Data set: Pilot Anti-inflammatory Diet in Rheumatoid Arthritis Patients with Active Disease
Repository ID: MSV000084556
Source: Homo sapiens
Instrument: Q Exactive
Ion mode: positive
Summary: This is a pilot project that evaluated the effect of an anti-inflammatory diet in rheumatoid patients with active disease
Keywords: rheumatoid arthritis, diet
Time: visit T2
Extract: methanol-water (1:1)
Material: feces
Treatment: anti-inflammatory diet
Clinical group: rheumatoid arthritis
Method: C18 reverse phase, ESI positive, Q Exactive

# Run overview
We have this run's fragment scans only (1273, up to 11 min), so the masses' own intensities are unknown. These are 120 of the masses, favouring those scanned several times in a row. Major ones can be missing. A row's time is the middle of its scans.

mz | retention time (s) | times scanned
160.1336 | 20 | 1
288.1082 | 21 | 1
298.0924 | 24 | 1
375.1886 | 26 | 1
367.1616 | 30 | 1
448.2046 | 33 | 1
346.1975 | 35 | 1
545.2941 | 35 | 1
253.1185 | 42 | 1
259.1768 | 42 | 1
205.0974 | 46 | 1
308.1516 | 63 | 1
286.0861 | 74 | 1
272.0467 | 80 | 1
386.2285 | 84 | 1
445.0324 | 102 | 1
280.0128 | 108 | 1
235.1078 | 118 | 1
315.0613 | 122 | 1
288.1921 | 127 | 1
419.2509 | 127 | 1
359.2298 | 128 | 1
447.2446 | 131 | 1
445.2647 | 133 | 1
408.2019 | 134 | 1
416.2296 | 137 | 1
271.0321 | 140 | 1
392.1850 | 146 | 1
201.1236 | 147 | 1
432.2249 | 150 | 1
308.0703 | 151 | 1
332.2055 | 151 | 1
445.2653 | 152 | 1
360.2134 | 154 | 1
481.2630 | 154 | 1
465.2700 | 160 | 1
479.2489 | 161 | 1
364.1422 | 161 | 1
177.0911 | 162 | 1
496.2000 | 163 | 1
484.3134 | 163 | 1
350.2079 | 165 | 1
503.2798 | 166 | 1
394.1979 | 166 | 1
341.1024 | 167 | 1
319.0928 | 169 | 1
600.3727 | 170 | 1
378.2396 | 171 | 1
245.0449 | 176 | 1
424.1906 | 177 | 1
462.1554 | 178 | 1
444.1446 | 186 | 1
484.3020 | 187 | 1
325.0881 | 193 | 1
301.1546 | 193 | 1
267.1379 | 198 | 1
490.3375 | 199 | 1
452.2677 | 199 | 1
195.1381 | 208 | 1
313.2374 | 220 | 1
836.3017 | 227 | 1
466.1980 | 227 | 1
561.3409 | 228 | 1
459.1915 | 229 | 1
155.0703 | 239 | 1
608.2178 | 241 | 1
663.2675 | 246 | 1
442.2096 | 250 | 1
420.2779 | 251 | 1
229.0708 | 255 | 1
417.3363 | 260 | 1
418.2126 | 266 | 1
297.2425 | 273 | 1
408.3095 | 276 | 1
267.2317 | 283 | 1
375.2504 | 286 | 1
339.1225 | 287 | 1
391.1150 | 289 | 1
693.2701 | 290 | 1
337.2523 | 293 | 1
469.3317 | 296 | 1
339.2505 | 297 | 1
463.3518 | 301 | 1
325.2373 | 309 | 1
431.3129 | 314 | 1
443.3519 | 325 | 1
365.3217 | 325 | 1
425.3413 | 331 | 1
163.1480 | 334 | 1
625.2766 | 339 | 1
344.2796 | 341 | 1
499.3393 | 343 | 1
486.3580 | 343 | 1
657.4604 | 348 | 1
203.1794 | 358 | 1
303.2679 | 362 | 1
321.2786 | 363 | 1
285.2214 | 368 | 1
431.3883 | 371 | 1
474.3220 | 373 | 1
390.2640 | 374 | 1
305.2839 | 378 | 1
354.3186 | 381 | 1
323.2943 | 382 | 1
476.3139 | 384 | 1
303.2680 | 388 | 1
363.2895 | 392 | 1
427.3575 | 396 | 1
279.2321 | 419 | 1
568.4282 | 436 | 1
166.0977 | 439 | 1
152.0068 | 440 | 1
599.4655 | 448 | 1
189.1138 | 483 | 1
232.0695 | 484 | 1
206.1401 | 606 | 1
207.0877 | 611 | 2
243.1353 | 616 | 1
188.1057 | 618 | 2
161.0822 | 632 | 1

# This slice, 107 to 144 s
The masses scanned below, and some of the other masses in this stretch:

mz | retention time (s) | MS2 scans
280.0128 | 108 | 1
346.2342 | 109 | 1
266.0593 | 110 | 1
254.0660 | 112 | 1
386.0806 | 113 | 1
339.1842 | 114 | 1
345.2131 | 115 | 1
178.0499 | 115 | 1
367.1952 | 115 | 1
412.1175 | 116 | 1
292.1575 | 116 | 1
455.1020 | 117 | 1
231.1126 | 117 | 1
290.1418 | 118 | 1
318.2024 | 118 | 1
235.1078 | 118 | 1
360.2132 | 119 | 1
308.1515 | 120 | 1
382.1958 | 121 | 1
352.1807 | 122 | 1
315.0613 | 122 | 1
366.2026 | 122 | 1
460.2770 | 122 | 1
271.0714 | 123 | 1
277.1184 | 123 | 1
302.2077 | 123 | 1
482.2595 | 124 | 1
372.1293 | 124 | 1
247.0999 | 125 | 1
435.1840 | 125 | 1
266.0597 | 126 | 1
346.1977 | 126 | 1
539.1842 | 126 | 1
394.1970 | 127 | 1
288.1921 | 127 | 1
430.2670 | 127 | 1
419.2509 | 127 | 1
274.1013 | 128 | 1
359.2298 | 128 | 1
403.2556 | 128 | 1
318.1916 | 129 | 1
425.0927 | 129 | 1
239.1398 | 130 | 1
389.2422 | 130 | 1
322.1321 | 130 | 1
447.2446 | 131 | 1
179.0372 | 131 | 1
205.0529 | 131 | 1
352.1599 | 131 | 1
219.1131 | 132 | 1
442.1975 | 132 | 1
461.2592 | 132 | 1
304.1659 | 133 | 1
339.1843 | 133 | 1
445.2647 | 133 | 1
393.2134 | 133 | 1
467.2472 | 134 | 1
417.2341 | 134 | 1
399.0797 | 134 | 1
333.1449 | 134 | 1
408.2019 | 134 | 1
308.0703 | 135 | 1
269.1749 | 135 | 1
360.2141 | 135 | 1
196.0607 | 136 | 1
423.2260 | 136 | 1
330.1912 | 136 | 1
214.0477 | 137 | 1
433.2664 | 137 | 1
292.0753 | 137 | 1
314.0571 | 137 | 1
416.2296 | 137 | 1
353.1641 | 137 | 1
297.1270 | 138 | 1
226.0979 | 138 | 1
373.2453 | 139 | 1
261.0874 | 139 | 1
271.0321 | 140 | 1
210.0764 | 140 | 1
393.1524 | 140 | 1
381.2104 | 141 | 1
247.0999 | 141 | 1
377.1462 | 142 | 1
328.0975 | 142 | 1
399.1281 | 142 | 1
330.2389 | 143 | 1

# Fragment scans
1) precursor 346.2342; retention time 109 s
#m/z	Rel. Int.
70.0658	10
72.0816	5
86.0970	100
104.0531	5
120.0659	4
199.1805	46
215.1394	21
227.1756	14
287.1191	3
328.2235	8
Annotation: Tentatively Leu-Leu-Thr, CC(C)CC(N)C(=O)NC(CC(C)C)C(=O)NC(C(=O)O)C(C)O or a related isomer (C16H31N3O5, [M+H]+). Confidence 0.50. Likely class: Polypeptides.
Peaks: 70.0658: C4H8N+; 72.0816: C4H10N+; 86.0970: C5H12N+; 199.1805: C11H23N2O+; 215.1394: C10H19N2O3+; 227.1756: C12H23N2O2+; 328.2235: C16H30N3O4+ (H2O lost)

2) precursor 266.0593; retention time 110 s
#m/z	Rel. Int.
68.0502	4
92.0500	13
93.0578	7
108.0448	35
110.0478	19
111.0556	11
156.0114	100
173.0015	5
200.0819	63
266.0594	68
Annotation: C11H12N3O3S+; most likely C11H11N3O3S as [M+H]+. No structure assigned. Confidence 0.99. Likely class: Benzene and substituted derivatives.
Candidates for C11H11N3O3S [M+H]+, with the chance of each: 0.36 5-Hydroxysulfapyridine, Nc1ccc(S(=O)(=O)Nc2ccc(O)cn2)cc1; 0.05 Nc1ccc(S(=O)(=O)Nc2ncccc2O)cc1 (in silico); 0.59 other
Peaks: 92.0500: C6H6N+; 108.0448: C6H6NO+; 110.0478: C5H6N2O+•; 111.0556: C5H7N2O+; 156.0114: C6H6NO2S+; 173.0015: C5H5N2O3S+ (C6H7N lost); 200.0819: C11H10N3O+ (H2O2S lost); 266.0594: C11H12N3O3S+ (precursor)

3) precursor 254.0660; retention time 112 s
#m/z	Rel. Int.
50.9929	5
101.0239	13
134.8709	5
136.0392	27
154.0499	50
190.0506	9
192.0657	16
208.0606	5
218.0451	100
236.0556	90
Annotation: C11H12NO6+; most likely C11H11NO6 as [M+H]+. No structure assigned. Confidence 0.99. Likely class: Benzene and substituted derivatives.
Candidates for C11H11NO6 [M+H]+, with the chance of each: 0.49 5-(3-carboxypropanoylamino)-2-hydroxybenzoic acid, O=C(O)CCC(=O)Nc1ccc(O)c(C(=O)O)c1; 0.12 4-(3-carboxypropanoylamino)-2-hydroxybenzoic acid, O=C(O)CCC(=O)Nc1ccc(C(=O)O)c(O)c1; 0.39 other
Peaks: 101.0239: C4H5O3+; 136.0392: C7H6NO2+; 154.0499: C7H8NO3+; 190.0506: C10H8NO3+ (CH2O2 + H2O lost); 192.0657: C10H10NO3+ (CH2O3 lost); 208.0606: C10H10NO4+ (CH2O2 lost); 218.0451: C11H8NO4+ (2 H2O lost); 236.0556: C11H10NO5+ (H2O lost)

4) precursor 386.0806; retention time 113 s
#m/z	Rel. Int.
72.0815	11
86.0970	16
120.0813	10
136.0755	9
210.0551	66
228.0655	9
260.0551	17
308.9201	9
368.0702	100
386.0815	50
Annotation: C18H16N3O5S+; most likely C18H15N3O5S as [M+H]+. No structure assigned. Confidence 0.96.
Peaks: 120.0813: C8H10N+; 136.0755: C8H10NO+; 260.0551: C13H10NO5+; 368.0702: C18H14N3O4S+ (H2O lost); 386.0815: C18H16N3O5S+ (precursor)

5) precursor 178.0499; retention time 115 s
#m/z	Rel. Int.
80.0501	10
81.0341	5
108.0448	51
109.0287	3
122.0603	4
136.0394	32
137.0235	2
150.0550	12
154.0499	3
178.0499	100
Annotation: Composition C9H8NO3+; not identified further. Confidence 1.00. Likely class: Benzene and substituted derivatives.
Peaks: 80.0501: C5H6N+ (C4H2O3 lost); 81.0341: C5H5O+ (C4H3NO2 lost); 108.0448: C6H6NO+ (C3H2O2 lost); 109.0287: C6H5O2+ (C3H3NO lost); 122.0603: C7H8NO+ (C2O2 lost); 136.0394: C7H6NO2+ (C2H2O lost); 137.0235: C7H5O3+ (C2H3N lost); 150.0550: C8H8NO2+ (CO lost); 178.0499: C9H8NO3+ (precursor)

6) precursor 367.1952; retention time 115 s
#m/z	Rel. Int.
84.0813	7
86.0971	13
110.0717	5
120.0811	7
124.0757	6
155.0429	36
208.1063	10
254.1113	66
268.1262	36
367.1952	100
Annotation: C15H28N4NaO5+; most likely C15H28N4O5 as [M+Na]+. No structure assigned. Confidence 0.94.
Peaks: 84.0813: C5H10N+; 86.0971: C5H12N+; 110.0717: C5H8N3+; 120.0811: C8H10N+; 124.0757: C7H10NO+; 155.0429: C4H8N2NaO3+; 208.1063: C8H15N3NaO2+; 254.1113: C9H17N3NaO4+; 367.1952: C15H28N4NaO5+ (precursor)

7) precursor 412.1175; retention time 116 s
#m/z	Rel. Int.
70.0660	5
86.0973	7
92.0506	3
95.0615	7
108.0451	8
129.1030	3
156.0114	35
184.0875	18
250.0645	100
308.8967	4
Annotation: C17H22N3O7S+; most likely C17H21N3O7S as [M+H]+. No structure assigned. Confidence 0.97.
Candidates for C17H21N3O7S [M+H]+, with the chance of each: 0.25 O=S(=O)(Nc1ccccn1)c1ccc(NC2OC(CO)C(O)C(O)C2O)cc1; 0.05 Nc1ccc(S(=O)(=O)N(c2ccccn2)C2OC(CO)C(O)C(O)C2O)cc1 (in silico); 0.70 other
Peaks: 70.0660: C4H8N+; 86.0973: C5H12N+; 95.0615: C5H7N2+; 108.0451: C6H6NO+; 156.0114: C6H6NO2S+; 184.0875: C11H10N3+; 250.0645: C11H12N3O2S+

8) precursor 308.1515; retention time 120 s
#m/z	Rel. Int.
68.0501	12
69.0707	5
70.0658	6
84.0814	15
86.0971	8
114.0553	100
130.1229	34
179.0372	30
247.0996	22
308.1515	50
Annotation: Composition C16H23ClN3O+; not identified further. Confidence 1.00. Likely class: Quinolines and derivatives.
Peaks: 68.0501: C4H6N+; 69.0707: C5H9+; 70.0658: C4H8N+; 84.0814: C5H10N+; 86.0971: C5H12N+; 130.1229: C7H16NO+; 179.0372: C9H8ClN2+; 247.0996: C14H16ClN2+ (C2H7NO lost); 308.1515: C16H23ClN3O+ (precursor)

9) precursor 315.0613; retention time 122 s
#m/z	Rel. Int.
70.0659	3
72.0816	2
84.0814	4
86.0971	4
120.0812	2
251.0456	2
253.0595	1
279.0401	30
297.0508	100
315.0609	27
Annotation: C15H11N2O6+; most likely C15H10N2O6 as [M+H]+. No structure assigned. Confidence 0.94.
Peaks: 297.0508: C15H9N2O5+ (H2O lost); 315.0609: C15H11N2O6+ (precursor)

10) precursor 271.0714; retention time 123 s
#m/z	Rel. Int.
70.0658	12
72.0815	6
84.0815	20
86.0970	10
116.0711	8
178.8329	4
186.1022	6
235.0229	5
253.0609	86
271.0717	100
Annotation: Best ion formula, uncertain: C14H11N2O4+. Confidence 0.53.
Peaks: 253.0609: C14H9N2O3+ (H2O lost); 271.0717: C14H11N2O4+ (precursor)

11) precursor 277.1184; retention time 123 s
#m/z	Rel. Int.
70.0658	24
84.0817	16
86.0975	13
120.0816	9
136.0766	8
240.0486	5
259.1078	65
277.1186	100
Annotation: Composition C14H17N2O4+; not identified further. Confidence 0.99. Likely class: Carboxylic acids and derivatives.
Candidates for C14H16N2O4 [M+H]+, with the chance of each: 0.14 3-(5-benzyl-3,6-dioxopiperazin-2-yl)propanoic acid, O=C(O)CCC1NC(=O)C(Cc2ccccc2)NC1=O; 0.86 other
Peaks: 70.0658: C4H8N+; 84.0817: C5H10N+; 86.0975: C5H12N+; 120.0816: C8H10N+; 136.0766: C8H10NO+; 259.1078: C14H15N2O3+ (H2O lost); 277.1186: C14H17N2O4+ (precursor)

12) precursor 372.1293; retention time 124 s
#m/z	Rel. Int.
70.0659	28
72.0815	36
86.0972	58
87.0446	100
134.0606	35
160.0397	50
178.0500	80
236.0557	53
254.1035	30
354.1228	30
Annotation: C16H22NO9+; most likely C16H21NO9 as [M+H]+. No structure assigned. Confidence 0.93.
Peaks: 70.0659: C4H8N+; 72.0815: C4H10N+; 86.0972: C5H12N+; 87.0446: C4H7O2+; 134.0606: C8H8NO+; 160.0397: C9H6NO2+; 178.0500: C9H8NO3+; 236.0557: C11H10NO5+; 254.1035: C12H16NO5+

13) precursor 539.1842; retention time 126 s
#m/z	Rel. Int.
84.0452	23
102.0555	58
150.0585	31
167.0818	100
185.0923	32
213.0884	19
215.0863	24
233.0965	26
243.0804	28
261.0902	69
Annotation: Best ion formula, uncertain: C20H35N4O9S2+. Confidence 0.63.
Candidates for C20H34N4O9S2 [M+H]+, with the chance of each: 0.08 CSCCC(NC(=O)C(CCC(=O)O)NC(=O)C(CCSC)NC(=O)C(N)CCC(=O)O)C(=O)O (in silico); 0.04 CSCCC(NC(=O)C(N)CCC(=O)O)C(=O)NC(CCSC)C(=O)NC(CCC(=O)O)C(=O)O (in silico); 0.88 other
Peaks: 84.0452: C4H6NO+; 102.0555: C4H8NO2+; 150.0585: C5H12NO2S+; 167.0818: C8H11N2O2+; 185.0923: C8H13N2O3+; 213.0884: C9H13N2O4+

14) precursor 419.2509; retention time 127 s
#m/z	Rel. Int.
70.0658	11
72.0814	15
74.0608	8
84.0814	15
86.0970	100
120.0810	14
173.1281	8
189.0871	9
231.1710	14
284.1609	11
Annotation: C18H35N4O7+; most likely C18H34N4O7 as [M+H]+. No structure assigned. Confidence 0.96.
Candidates for C18H34N4O7 [M+H]+, with the chance of each: 0.06 CC(C)CC(NC(=O)C(CO)NC(=O)C(N)C(C)O)C(=O)NC(C(=O)O)C(C)C (in silico); 0.05 CCC(C)C(NC(=O)C(CO)NC(=O)C(N)C(C)O)C(=O)NC(C(=O)O)C(C)C (in silico); 0.89 other
Peaks: 70.0658: C4H8N+; 72.0814: C4H10N+; 74.0608: C3H8NO+; 84.0814: C5H10N+; 86.0970: C5H12N+; 120.0810: C8H10N+; 173.1281: C8H17N2O2+; 189.0871: C7H13N2O4+; 231.1710: C11H23N2O3+; 284.1609: C13H22N3O4+

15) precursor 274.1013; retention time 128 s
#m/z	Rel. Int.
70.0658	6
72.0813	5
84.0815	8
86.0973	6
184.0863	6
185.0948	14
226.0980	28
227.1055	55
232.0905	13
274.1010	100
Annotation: Neutral losses: C2H2O to 232.0905, CH4S to 226.0980. Formula candidates: C14H16N3OS+, score 0.83. Top candidate: [M+H]+ of C14H15N3OS. Under C14H16N3OS+: fragment formulas: 232.0905 C12H14N3S+, 226.0980 C13H12N3O+, 84.0815 C5H10N+, 72.0813 C4H10N+, 70.0658 C4H8N+. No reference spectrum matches.

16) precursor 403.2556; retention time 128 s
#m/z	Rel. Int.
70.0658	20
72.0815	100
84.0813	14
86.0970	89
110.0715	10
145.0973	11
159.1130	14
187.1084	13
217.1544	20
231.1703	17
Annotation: C18H35N4O6+; most likely C18H34N4O6 as [M+H]+. No structure assigned. Confidence 0.96.
Peaks: 70.0658: C4H8N+; 72.0815: C4H10N+; 84.0813: C5H10N+; 86.0970: C5H12N+; 110.0715: C5H8N3+; 145.0973: C6H13N2O2+; 159.1130: C7H15N2O2+; 187.1084: C8H15N2O3+; 217.1544: C10H21N2O3+; 231.1703: C11H23N2O3+

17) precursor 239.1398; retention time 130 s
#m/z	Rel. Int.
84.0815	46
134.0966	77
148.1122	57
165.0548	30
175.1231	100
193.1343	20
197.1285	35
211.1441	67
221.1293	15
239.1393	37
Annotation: C12H19N2O3+; most likely C12H18N2O3 as [M+H]+. No structure assigned. Confidence 0.82.
Peaks: 84.0815: C5H10N+; 134.0966: C9H12N+; 148.1122: C10H14N+ (C2H5NO3 lost); 165.0548: C9H9O3+ (C3H10N2 lost); 175.1231: C11H15N2+ (CH2O2 + H2O lost); 193.1343: C11H17N2O+ (CH2O2 lost); 197.1285: C10H17N2O2+ (C2H2O lost); 211.1441: C11H19N2O2+ (CO lost); 221.1293: C12H17N2O2+ (H2O lost); 239.1393: C12H19N2O3+ (precursor)

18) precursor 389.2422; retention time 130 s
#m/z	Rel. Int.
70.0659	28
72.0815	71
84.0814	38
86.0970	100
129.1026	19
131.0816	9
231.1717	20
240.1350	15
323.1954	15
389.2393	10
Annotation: Low-mass fragments fit 131.0816 C5H11N2O2+, 129.1026 C6H13N2O+, 86.0970 C5H12N+, 84.0814 C5H10N+, 72.0815 C4H10N+, 70.0659 C4H8N+. No formula scored well. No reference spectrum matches.

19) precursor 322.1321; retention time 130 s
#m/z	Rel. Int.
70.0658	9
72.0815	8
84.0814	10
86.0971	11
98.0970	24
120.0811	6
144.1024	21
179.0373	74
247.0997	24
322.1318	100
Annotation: C16H21ClN3O2+; most likely C16H20ClN3O2 as [M+H]+. No structure assigned. Confidence 0.99. Likely class: Quinolines and derivatives.
Candidates for C16H20ClN3O2 [M+H]+, with the chance of each: 0.15 CC(CCCNC(=O)CO)Nc1ccnc2cc(Cl)ccc12; 0.13 CC(CCCNCC(=O)O)Nc1ccnc2cc(Cl)ccc12 (in silico); 0.72 other
Peaks: 70.0658: C4H8N+; 72.0815: C4H10N+; 84.0814: C5H10N+; 86.0971: C5H12N+; 98.0970: C6H12N+; 120.0811: C8H10N+; 144.1024: C7H14NO2+; 179.0373: C9H8ClN2+; 247.0997: C14H16ClN2+ (C2H5NO2 lost); 322.1318: C16H21ClN3O2+ (precursor)

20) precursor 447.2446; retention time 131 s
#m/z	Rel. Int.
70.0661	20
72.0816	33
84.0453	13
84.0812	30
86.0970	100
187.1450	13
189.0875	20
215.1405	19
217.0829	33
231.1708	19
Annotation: C19H35N4O8+; most likely C19H34N4O8 as [M+H]+. No structure assigned. Confidence 0.87.
Peaks: 70.0661: C4H8N+; 72.0816: C4H10N+; 84.0453: C4H6NO+; 84.0812: C5H10N+; 86.0970: C5H12N+; 187.1450: C9H19N2O2+; 189.0875: C7H13N2O4+; 215.1405: C10H19N2O3+; 217.0829: C8H13N2O5+; 231.1708: C11H23N2O3+

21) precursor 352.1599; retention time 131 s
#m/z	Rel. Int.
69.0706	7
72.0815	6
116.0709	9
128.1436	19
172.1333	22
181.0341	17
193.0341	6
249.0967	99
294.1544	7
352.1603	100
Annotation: Low-mass fragments fit 128.1436 C8H18N+, 116.0709 C5H10NO2+, 72.0815 C4H10N+, 69.0706 C5H9+. No formula scored well. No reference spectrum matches.

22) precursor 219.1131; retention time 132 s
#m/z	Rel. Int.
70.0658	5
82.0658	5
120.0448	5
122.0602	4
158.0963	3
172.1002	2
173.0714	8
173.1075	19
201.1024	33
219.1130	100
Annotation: C12H15N2O2+; most likely C12H14N2O2 as [M+H]+. No structure assigned. Confidence 0.90.
Candidates for C12H14N2O2 [M+H]+, with the chance of each: 0.23 O=C1c2ccccc2NC(O)C2CCCN12 (in silico); 0.03 2-(2,3,4,5-tetrahydropyridin-6-ylamino)benzoic acid, O=C(O)c1ccccc1NC1=NCCCC1; 0.74 other
Peaks: 70.0658: C4H8N+; 82.0658: C5H8N+; 120.0448: C7H6NO+ (C5H9NO lost); 122.0602: C7H8NO+ (C5H7NO lost); 158.0963: C11H12N+ (CH3NO2 lost); 173.0714: C10H9N2O+ (C2H6O lost); 173.1075: C11H13N2+ (CH2O2 lost); 201.1024: C12H13N2O+ (H2O lost); 219.1130: C12H15N2O2+ (precursor)

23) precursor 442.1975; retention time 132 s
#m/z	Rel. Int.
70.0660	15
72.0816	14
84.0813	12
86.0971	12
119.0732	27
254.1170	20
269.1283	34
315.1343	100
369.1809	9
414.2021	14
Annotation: C23H28N3O6+; most likely C23H27N3O6 as [M+H]+. No structure assigned. Confidence 0.98. Likely class: Carboxylic acids and derivatives.
Candidates for C23H27N3O6 [M+H]+, with the chance of each: 0.17 CC(C)C1NC(=O)C(N)Cc2ccc(O)c(c2)Oc2ccc(cc2)CC(C(=O)O)NC1=O (in silico); 0.83 other
Peaks: 70.0660: C4H8N+; 72.0816: C4H10N+; 84.0813: C5H10N+; 86.0971: C5H12N+; 119.0732: C8H9N+•; 269.1283: C16H17N2O2+; 315.1343: C17H19N2O4+; 369.1809: C21H25N2O4+ (C2H3NO2 lost); 414.2021: C22H28N3O5+ (CO lost)

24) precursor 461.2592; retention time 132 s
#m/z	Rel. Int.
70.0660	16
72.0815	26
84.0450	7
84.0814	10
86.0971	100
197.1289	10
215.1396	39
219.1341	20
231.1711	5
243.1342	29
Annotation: Composition C20H37N4O8+; not identified further. Confidence 0.97.
Peaks: 70.0660: C4H8N+; 72.0815: C4H10N+; 84.0450: C4H6NO+; 84.0814: C5H10N+; 86.0971: C5H12N+; 197.1289: C10H17N2O2+; 215.1396: C10H19N2O3+; 219.1341: C9H19N2O4+; 231.1711: C11H23N2O3+; 243.1342: C11H19N2O4+

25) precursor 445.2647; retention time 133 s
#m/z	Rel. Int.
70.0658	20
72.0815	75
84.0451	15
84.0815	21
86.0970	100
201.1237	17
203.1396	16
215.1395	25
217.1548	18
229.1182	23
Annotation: C20H37N4O7+; most likely C20H36N4O7 as [M+H]+. No structure assigned. Confidence 0.96.
Candidates for C20H36N4O7 [M+H]+, with the chance of each: 0.09 CC(C)C(N)C(=O)NC(CCC(=O)O)C(=O)NC(C(=O)NC(C(=O)O)C(C)C)C(C)C (in silico); 0.03 CC(C)C(NC(=O)C(NC(=O)C(NC(=O)C(N)CCC(=O)O)C(C)C)C(C)C)C(=O)O (in silico); 0.88 other
Peaks: 70.0658: C4H8N+; 72.0815: C4H10N+; 84.0451: C4H6NO+; 84.0815: C5H10N+; 86.0970: C5H12N+; 201.1237: C9H17N2O3+; 203.1396: C9H19N2O3+; 215.1395: C10H19N2O3+; 217.1548: C10H21N2O3+; 229.1182: C10H17N2O4+

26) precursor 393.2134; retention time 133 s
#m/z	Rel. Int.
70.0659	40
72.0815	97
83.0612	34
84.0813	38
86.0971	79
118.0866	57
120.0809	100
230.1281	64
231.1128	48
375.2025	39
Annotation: [M+H]+ of C19H28N4O5; probably Gln-Phe-Val, CC(C)C(NC(=O)C(Cc1ccccc1)NC(=O)C(N)CCC(N)=O)C(=O)O or a near isomer. Confidence 0.71. Likely class: Polypeptides.
Peaks: 70.0659: C4H8N+; 72.0815: C4H10N+; 83.0612: C4H7N2+; 84.0813: C5H10N+; 86.0971: C5H12N+; 118.0866: C5H12NO2+; 120.0809: C8H10N+; 231.1128: C13H15N2O2+; 375.2025: C19H27N4O4+ (H2O lost)

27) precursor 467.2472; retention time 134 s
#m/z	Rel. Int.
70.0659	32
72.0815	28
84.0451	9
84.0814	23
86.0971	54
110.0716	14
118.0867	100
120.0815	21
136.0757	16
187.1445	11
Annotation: Elutes with scan 25, and together they fit one molecule, C20H36N4O7, as [M+H]+ there and [M+Na]+ here. That would make the ion C20H36N4NaO7+.
Peaks: 70.0659: C4H8N+; 72.0815: C4H10N+; 84.0451: C4H6NO+; 84.0814: C5H10N+; 86.0971: C5H12N+; 110.0716: C5H8N3+; 118.0867: C5H12NO2+; 120.0815: C8H10N+; 136.0757: C8H10NO+; 187.1445: C9H19N2O2+

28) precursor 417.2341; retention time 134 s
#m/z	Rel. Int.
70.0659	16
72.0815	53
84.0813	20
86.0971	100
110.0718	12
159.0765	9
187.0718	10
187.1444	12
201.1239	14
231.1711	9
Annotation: C18H33N4O7+; most likely C18H32N4O7 as [M+H]+. No structure assigned. Confidence 0.97.
Peaks: 70.0659: C4H8N+; 72.0815: C4H10N+; 84.0813: C5H10N+; 86.0971: C5H12N+; 110.0718: C5H8N3+; 159.0765: C6H11N2O3+; 187.0718: C7H11N2O4+; 187.1444: C9H19N2O2+; 201.1239: C9H17N2O3+; 231.1711: C11H23N2O3+

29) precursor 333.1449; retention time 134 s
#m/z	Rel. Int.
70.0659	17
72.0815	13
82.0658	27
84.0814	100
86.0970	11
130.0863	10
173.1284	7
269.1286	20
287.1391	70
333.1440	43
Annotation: Best ion formula, uncertain: C17H21N2O5+. Another ion of the same compound would help confirm this. Confidence 0.52.
Peaks: 70.0659: C4H8N+; 72.0815: C4H10N+; 82.0658: C5H8N+; 84.0814: C5H10N+; 86.0970: C5H12N+; 130.0863: C6H12NO2+; 269.1286: C16H17N2O2+ (CH2O2 + H2O lost); 287.1391: C16H19N2O3+ (CH2O2 lost); 333.1440: C17H21N2O5+ (precursor)

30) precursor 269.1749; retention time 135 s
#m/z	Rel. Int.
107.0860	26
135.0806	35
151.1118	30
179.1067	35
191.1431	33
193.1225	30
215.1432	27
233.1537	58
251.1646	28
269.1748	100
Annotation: C15H25O4+; most likely C15H24O4 as [M+H]+. No structure assigned. Confidence 0.89.
Candidates for C15H24O4 [M+H]+, with the chance of each: 0.10 Deoxydihydro-artemisinin, CC1CCC2C(C)C(O)OC3OC4(C)CCC1C32O4; 0.03 CC1CCC2C(C)COC3OC4(C)CCC1C32OO4; 0.87 other
Peaks: 107.0860: C8H11+; 135.0806: C9H11O+; 151.1118: C10H15O+; 179.1067: C11H15O2+ (C4H10O2 lost); 191.1431: C13H19O+ (C2H6O3 lost); 193.1225: C12H17O2+ (C3H8O2 lost); 215.1432: C15H19O+ (3 H2O lost); 233.1537: C15H21O2+ (2 H2O lost); 251.1646: C15H23O3+ (H2O lost); 269.1748: C15H25O4+ (precursor)

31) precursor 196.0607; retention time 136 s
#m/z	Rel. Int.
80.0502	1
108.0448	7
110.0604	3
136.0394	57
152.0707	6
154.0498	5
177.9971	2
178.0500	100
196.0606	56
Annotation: C9H10NO4+; most likely C9H9NO4 as [M+H]+. No structure assigned. Confidence 0.97.
Peaks: 108.0448: C6H6NO+ (C3H4O3 lost); 136.0394: C7H6NO2+ (C2H4O2 lost); 152.0707: C8H10NO2+ (CO2 lost); 154.0498: C7H8NO3+ (C2H2O lost); 178.0500: C9H8NO3+ (H2O lost); 196.0606: C9H10NO4+ (precursor)

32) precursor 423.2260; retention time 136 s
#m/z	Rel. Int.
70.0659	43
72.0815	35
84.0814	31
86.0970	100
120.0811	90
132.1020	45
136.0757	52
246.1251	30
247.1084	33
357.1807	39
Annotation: C20H31N4O6+; most likely C20H30N4O6 as [M+H]+. No structure assigned. Confidence 0.94.
Peaks: 70.0659: C4H8N+; 72.0815: C4H10N+; 84.0814: C5H10N+; 86.0970: C5H12N+; 120.0811: C8H10N+; 132.1020: C6H14NO2+; 136.0757: C8H10NO+; 246.1251: C13H16N3O2+; 247.1084: C13H15N2O3+

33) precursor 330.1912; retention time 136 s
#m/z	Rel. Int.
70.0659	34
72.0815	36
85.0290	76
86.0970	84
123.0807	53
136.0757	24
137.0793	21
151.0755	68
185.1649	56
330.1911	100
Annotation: [M+H]+ of CAR 9:2;O2, C16H27NO6 (rule-based lipid annotation).
Peaks: 70.0659: C4H8N+; 72.0815: C4H10N+; 85.0290: C4H5O2+; 86.0970: C5H12N+; 123.0807: C8H11O+; 136.0757: C8H10NO+; 151.0755: C9H11O2+; 330.1911: C16H28NO6+ (precursor)

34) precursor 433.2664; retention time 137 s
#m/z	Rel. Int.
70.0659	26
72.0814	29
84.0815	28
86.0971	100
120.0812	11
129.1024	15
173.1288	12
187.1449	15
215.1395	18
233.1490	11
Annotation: Best ion formula, uncertain: C19H37N4O7+. Confidence 0.56.
Peaks: 70.0659: C4H8N+; 72.0814: C4H10N+; 84.0815: C5H10N+; 86.0971: C5H12N+; 120.0812: C8H10N+; 129.1024: C6H13N2O+; 173.1288: C8H17N2O2+; 187.1449: C9H19N2O2+; 215.1395: C10H19N2O3+

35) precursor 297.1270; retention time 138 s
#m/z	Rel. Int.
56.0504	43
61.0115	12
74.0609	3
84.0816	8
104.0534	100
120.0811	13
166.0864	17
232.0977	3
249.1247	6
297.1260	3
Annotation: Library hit: H-Met-Phe-OH; C14H20N2O3S; [M+H]+; CSCCC(N)C(=O)NC(Cc1ccccc1)C(=O)O.
Peaks: 56.0504: C3H6N+; 61.0115: C2H5S+; 74.0609: C3H8NO+; 84.0816: C5H10N+; 104.0534: C4H10NS+; 120.0811: C8H10N+ phenylalanine immonium; 166.0864: C9H12NO2+; 232.0977: C13H14NO3+; 249.1247: C13H17N2O3+ (CH4S lost); 297.1260: C14H21N2O3S+ (precursor)

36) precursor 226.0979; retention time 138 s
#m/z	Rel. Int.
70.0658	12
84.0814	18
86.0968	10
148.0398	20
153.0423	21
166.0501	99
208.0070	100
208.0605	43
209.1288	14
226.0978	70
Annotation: Low-mass fragments fit 86.0968 C5H12N+, 84.0814 C5H10N+, 70.0658 C4H8N+. No formula scored well. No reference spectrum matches.

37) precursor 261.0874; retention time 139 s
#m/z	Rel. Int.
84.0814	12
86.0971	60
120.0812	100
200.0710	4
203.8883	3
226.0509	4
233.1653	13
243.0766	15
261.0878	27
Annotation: Formula only (level 4): ion C13H13N2O4+; adduct uncertain.
Peaks: 120.0812: C8H10N+; 226.0509: C13H8NO3+ (H2O + NH3 lost); 243.0766: C13H11N2O3+ (H2O lost); 261.0878: C13H13N2O4+ (precursor)

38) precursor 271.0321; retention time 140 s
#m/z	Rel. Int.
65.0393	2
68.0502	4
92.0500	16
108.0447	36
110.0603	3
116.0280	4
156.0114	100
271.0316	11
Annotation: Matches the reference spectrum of sulfamethizole. Formula C9H10N4O2S2, ion [M+H]+, structure S(=O)(=O)(Nc1nnc(C)s1)c1ccc(N)cc1.
Peaks: 92.0500: C6H6N+; 108.0447: C6H6NO+; 110.0603: C6H8NO+; 116.0280: C3H6N3S+; 156.0114: C6H6NO2S+; 271.0316: C9H11N4O2S2+ (precursor)

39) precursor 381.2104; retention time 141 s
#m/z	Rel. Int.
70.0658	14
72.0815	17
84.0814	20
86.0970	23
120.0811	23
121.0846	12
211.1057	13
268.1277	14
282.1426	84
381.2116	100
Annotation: C16H30N4NaO5+; most likely C16H30N4O5 as [M+Na]+. No structure assigned. Confidence 0.95.
Peaks: 70.0658: C4H8N+; 72.0815: C4H10N+; 84.0814: C5H10N+; 86.0970: C5H12N+; 120.0811: C8H10N+; 211.1057: C8H16N2NaO3+; 268.1277: C10H19N3NaO4+; 282.1426: C11H21N3NaO4+ (C5H9NO lost); 381.2116: C16H30N4NaO5+ (precursor)

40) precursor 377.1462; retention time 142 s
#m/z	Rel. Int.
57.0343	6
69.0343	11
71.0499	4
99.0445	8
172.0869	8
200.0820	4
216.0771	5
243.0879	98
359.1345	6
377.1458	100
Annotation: Neutral formula C17H20N4O6 ([M+H]+); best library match Riboflavin, SMILES n1c2c(O)nc(=O)nc-2n(CC(O)C(O)C(O)CO)c2cc(C)c(C)cc12. Class: Pteridines and derivatives.
Peaks: 57.0343: C3H5O+; 69.0343: C4H5O+; 71.0499: C4H7O+; 99.0445: C5H7O2+; 172.0869: C10H10N3+; 200.0820: C11H10N3O+; 216.0771: C11H10N3O2+; 359.1345: C17H19N4O5+ (H2O lost); 377.1458: C17H21N4O6+ (precursor)

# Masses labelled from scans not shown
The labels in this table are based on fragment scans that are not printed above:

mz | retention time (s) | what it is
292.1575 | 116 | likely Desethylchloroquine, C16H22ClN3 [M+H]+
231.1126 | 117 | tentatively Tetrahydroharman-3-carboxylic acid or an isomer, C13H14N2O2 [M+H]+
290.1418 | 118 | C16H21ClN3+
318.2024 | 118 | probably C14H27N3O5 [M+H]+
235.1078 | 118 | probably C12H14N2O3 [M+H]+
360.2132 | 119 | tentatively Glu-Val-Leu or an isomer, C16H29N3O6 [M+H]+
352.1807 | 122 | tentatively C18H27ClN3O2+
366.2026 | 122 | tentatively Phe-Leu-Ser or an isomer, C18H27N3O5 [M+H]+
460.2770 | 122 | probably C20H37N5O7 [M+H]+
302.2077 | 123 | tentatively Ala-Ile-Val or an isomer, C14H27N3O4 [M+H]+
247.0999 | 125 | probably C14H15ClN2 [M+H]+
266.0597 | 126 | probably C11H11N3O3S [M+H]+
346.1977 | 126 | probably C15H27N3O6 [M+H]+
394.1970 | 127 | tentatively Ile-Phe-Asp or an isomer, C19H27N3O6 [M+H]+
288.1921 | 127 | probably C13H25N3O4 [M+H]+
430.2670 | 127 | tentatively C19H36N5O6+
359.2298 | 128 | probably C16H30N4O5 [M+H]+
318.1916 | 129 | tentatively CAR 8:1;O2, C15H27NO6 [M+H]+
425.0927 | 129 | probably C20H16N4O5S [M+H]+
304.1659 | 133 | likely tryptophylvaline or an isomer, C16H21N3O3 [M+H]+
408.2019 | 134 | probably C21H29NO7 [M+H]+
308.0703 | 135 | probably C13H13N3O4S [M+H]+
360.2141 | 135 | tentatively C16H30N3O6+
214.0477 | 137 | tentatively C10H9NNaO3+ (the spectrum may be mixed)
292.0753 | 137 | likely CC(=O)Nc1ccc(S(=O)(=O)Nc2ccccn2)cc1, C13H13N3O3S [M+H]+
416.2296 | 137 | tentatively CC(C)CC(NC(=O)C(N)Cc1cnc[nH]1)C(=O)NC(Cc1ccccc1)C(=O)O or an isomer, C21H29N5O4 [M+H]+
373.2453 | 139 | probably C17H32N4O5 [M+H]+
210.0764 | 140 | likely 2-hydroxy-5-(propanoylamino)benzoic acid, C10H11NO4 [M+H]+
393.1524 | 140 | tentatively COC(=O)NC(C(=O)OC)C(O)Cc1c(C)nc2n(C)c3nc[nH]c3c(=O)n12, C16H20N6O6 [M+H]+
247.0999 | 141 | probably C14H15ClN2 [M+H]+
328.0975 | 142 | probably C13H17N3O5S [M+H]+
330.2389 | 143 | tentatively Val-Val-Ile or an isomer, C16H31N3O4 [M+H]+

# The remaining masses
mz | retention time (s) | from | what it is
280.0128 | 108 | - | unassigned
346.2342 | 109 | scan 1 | tentatively Leu-Leu-Thr or an isomer, C16H31N3O5 [M+H]+
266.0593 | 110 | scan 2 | probably C11H11N3O3S [M+H]+
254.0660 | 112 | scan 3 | probably C11H11NO6 [M+H]+
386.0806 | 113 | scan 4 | probably C18H15N3O5S [M+H]+
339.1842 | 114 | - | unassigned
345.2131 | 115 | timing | probably [M+H]+ of the molecule that gives 367.1952 (C15H28N4O5)
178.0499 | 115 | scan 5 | C9H8NO3+
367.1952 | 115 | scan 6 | probably C15H28N4O5 [M+Na]+
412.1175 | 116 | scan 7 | probably C17H21N3O7S [M+H]+
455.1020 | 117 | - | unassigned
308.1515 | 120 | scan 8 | C16H23ClN3O+
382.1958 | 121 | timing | probably [M+Na]+ of the molecule that gives 360.2132 (tentatively Glu-Val-Leu or an isomer)
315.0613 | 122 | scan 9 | probably C15H10N2O6 [M+H]+
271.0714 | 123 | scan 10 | tentatively C14H11N2O4+
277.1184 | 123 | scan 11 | C14H17N2O4+
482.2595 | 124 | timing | probably [M+Na]+ of the molecule that gives 460.2770 (C20H37N5O7)
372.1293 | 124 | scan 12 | probably C16H21NO9 [M+H]+
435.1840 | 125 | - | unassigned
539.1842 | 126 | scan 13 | tentatively C20H35N4O9S2+
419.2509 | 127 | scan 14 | probably C18H34N4O7 [M+H]+
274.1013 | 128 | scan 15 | unassigned
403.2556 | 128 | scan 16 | probably C18H34N4O6 [M+H]+
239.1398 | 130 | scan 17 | probably C12H18N2O3 [M+H]+
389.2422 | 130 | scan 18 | unassigned
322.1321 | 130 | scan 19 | probably C16H20ClN3O2 [M+H]+
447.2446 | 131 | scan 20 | probably C19H34N4O8 [M+H]+
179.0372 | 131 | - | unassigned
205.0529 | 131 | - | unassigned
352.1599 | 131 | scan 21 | unassigned
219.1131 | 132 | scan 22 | probably C12H14N2O2 [M+H]+
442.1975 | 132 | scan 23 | probably C23H27N3O6 [M+H]+
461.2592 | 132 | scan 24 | C20H37N4O8+
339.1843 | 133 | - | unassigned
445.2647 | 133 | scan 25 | probably C20H36N4O7 [M+H]+
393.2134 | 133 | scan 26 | likely Gln-Phe-Val or an isomer, C19H28N4O5 [M+H]+
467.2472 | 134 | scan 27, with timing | probably [M+Na]+ of the molecule that gives 445.2647 (C20H36N4O7)
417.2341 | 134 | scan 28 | probably C18H32N4O7 [M+H]+
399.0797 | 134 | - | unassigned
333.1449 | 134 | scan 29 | tentatively C17H21N2O5+
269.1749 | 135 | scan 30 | probably C15H24O4 [M+H]+
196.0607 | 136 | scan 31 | probably C9H9NO4 [M+H]+
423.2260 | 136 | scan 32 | probably C20H30N4O6 [M+H]+
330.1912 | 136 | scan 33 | CAR 9:2;O2, C16H27NO6 [M+H]+
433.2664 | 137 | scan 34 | tentatively C19H37N4O7+
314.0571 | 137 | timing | probably [M+Na]+ of the molecule that gives 292.0753 (likely CC(=O)Nc1ccc(S(=O)(=O)Nc2ccccn2)cc1)
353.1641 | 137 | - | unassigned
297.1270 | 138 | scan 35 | putatively H-Met-Phe-OH, C14H20N2O3S [M+H]+
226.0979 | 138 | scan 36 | unassigned
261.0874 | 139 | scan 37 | C13H13N2O4+
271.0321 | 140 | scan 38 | putatively sulfamethizole, C9H10N4O2S2 [M+H]+, often an added standard
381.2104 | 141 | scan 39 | probably C16H30N4O5 [M+Na]+
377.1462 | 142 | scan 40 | putatively Riboflavin, C17H20N4O6 [M+H]+
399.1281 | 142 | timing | probably [M+Na]+ of the molecule that gives 377.1462 (putatively Riboflavin)

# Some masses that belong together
- At 115 s, 2 masses probably come from one molecule, C15H28N4O5: 367.1952 [M+Na]+ and 345.2131 [M+H]+.
- At 119 s, 2 masses probably come from one molecule, tentatively Glu-Val-Leu or an isomer (C16H29N3O6): 360.2132 [M+H]+ and 382.1958 [M+Na]+.
- At 122 s, 2 masses probably come from one molecule, C20H37N5O7: 460.2770 [M+H]+ and 482.2595 [M+Na]+.
- At 133 s, 2 masses probably come from one molecule, C20H36N4O7: 445.2647 [M+H]+ and 467.2472 [M+Na]+.
- At 137 s, 2 masses probably come from one molecule, likely CC(=O)Nc1ccc(S(=O)(=O)Nc2ccccn2)cc1 (C13H13N3O3S): 292.0753 [M+H]+ and 314.0571 [M+Na]+.
- At 142 s, 2 masses probably come from one molecule, putatively Riboflavin (C17H20N4O6): 377.1462 [M+H]+ and 399.1281 [M+Na]+.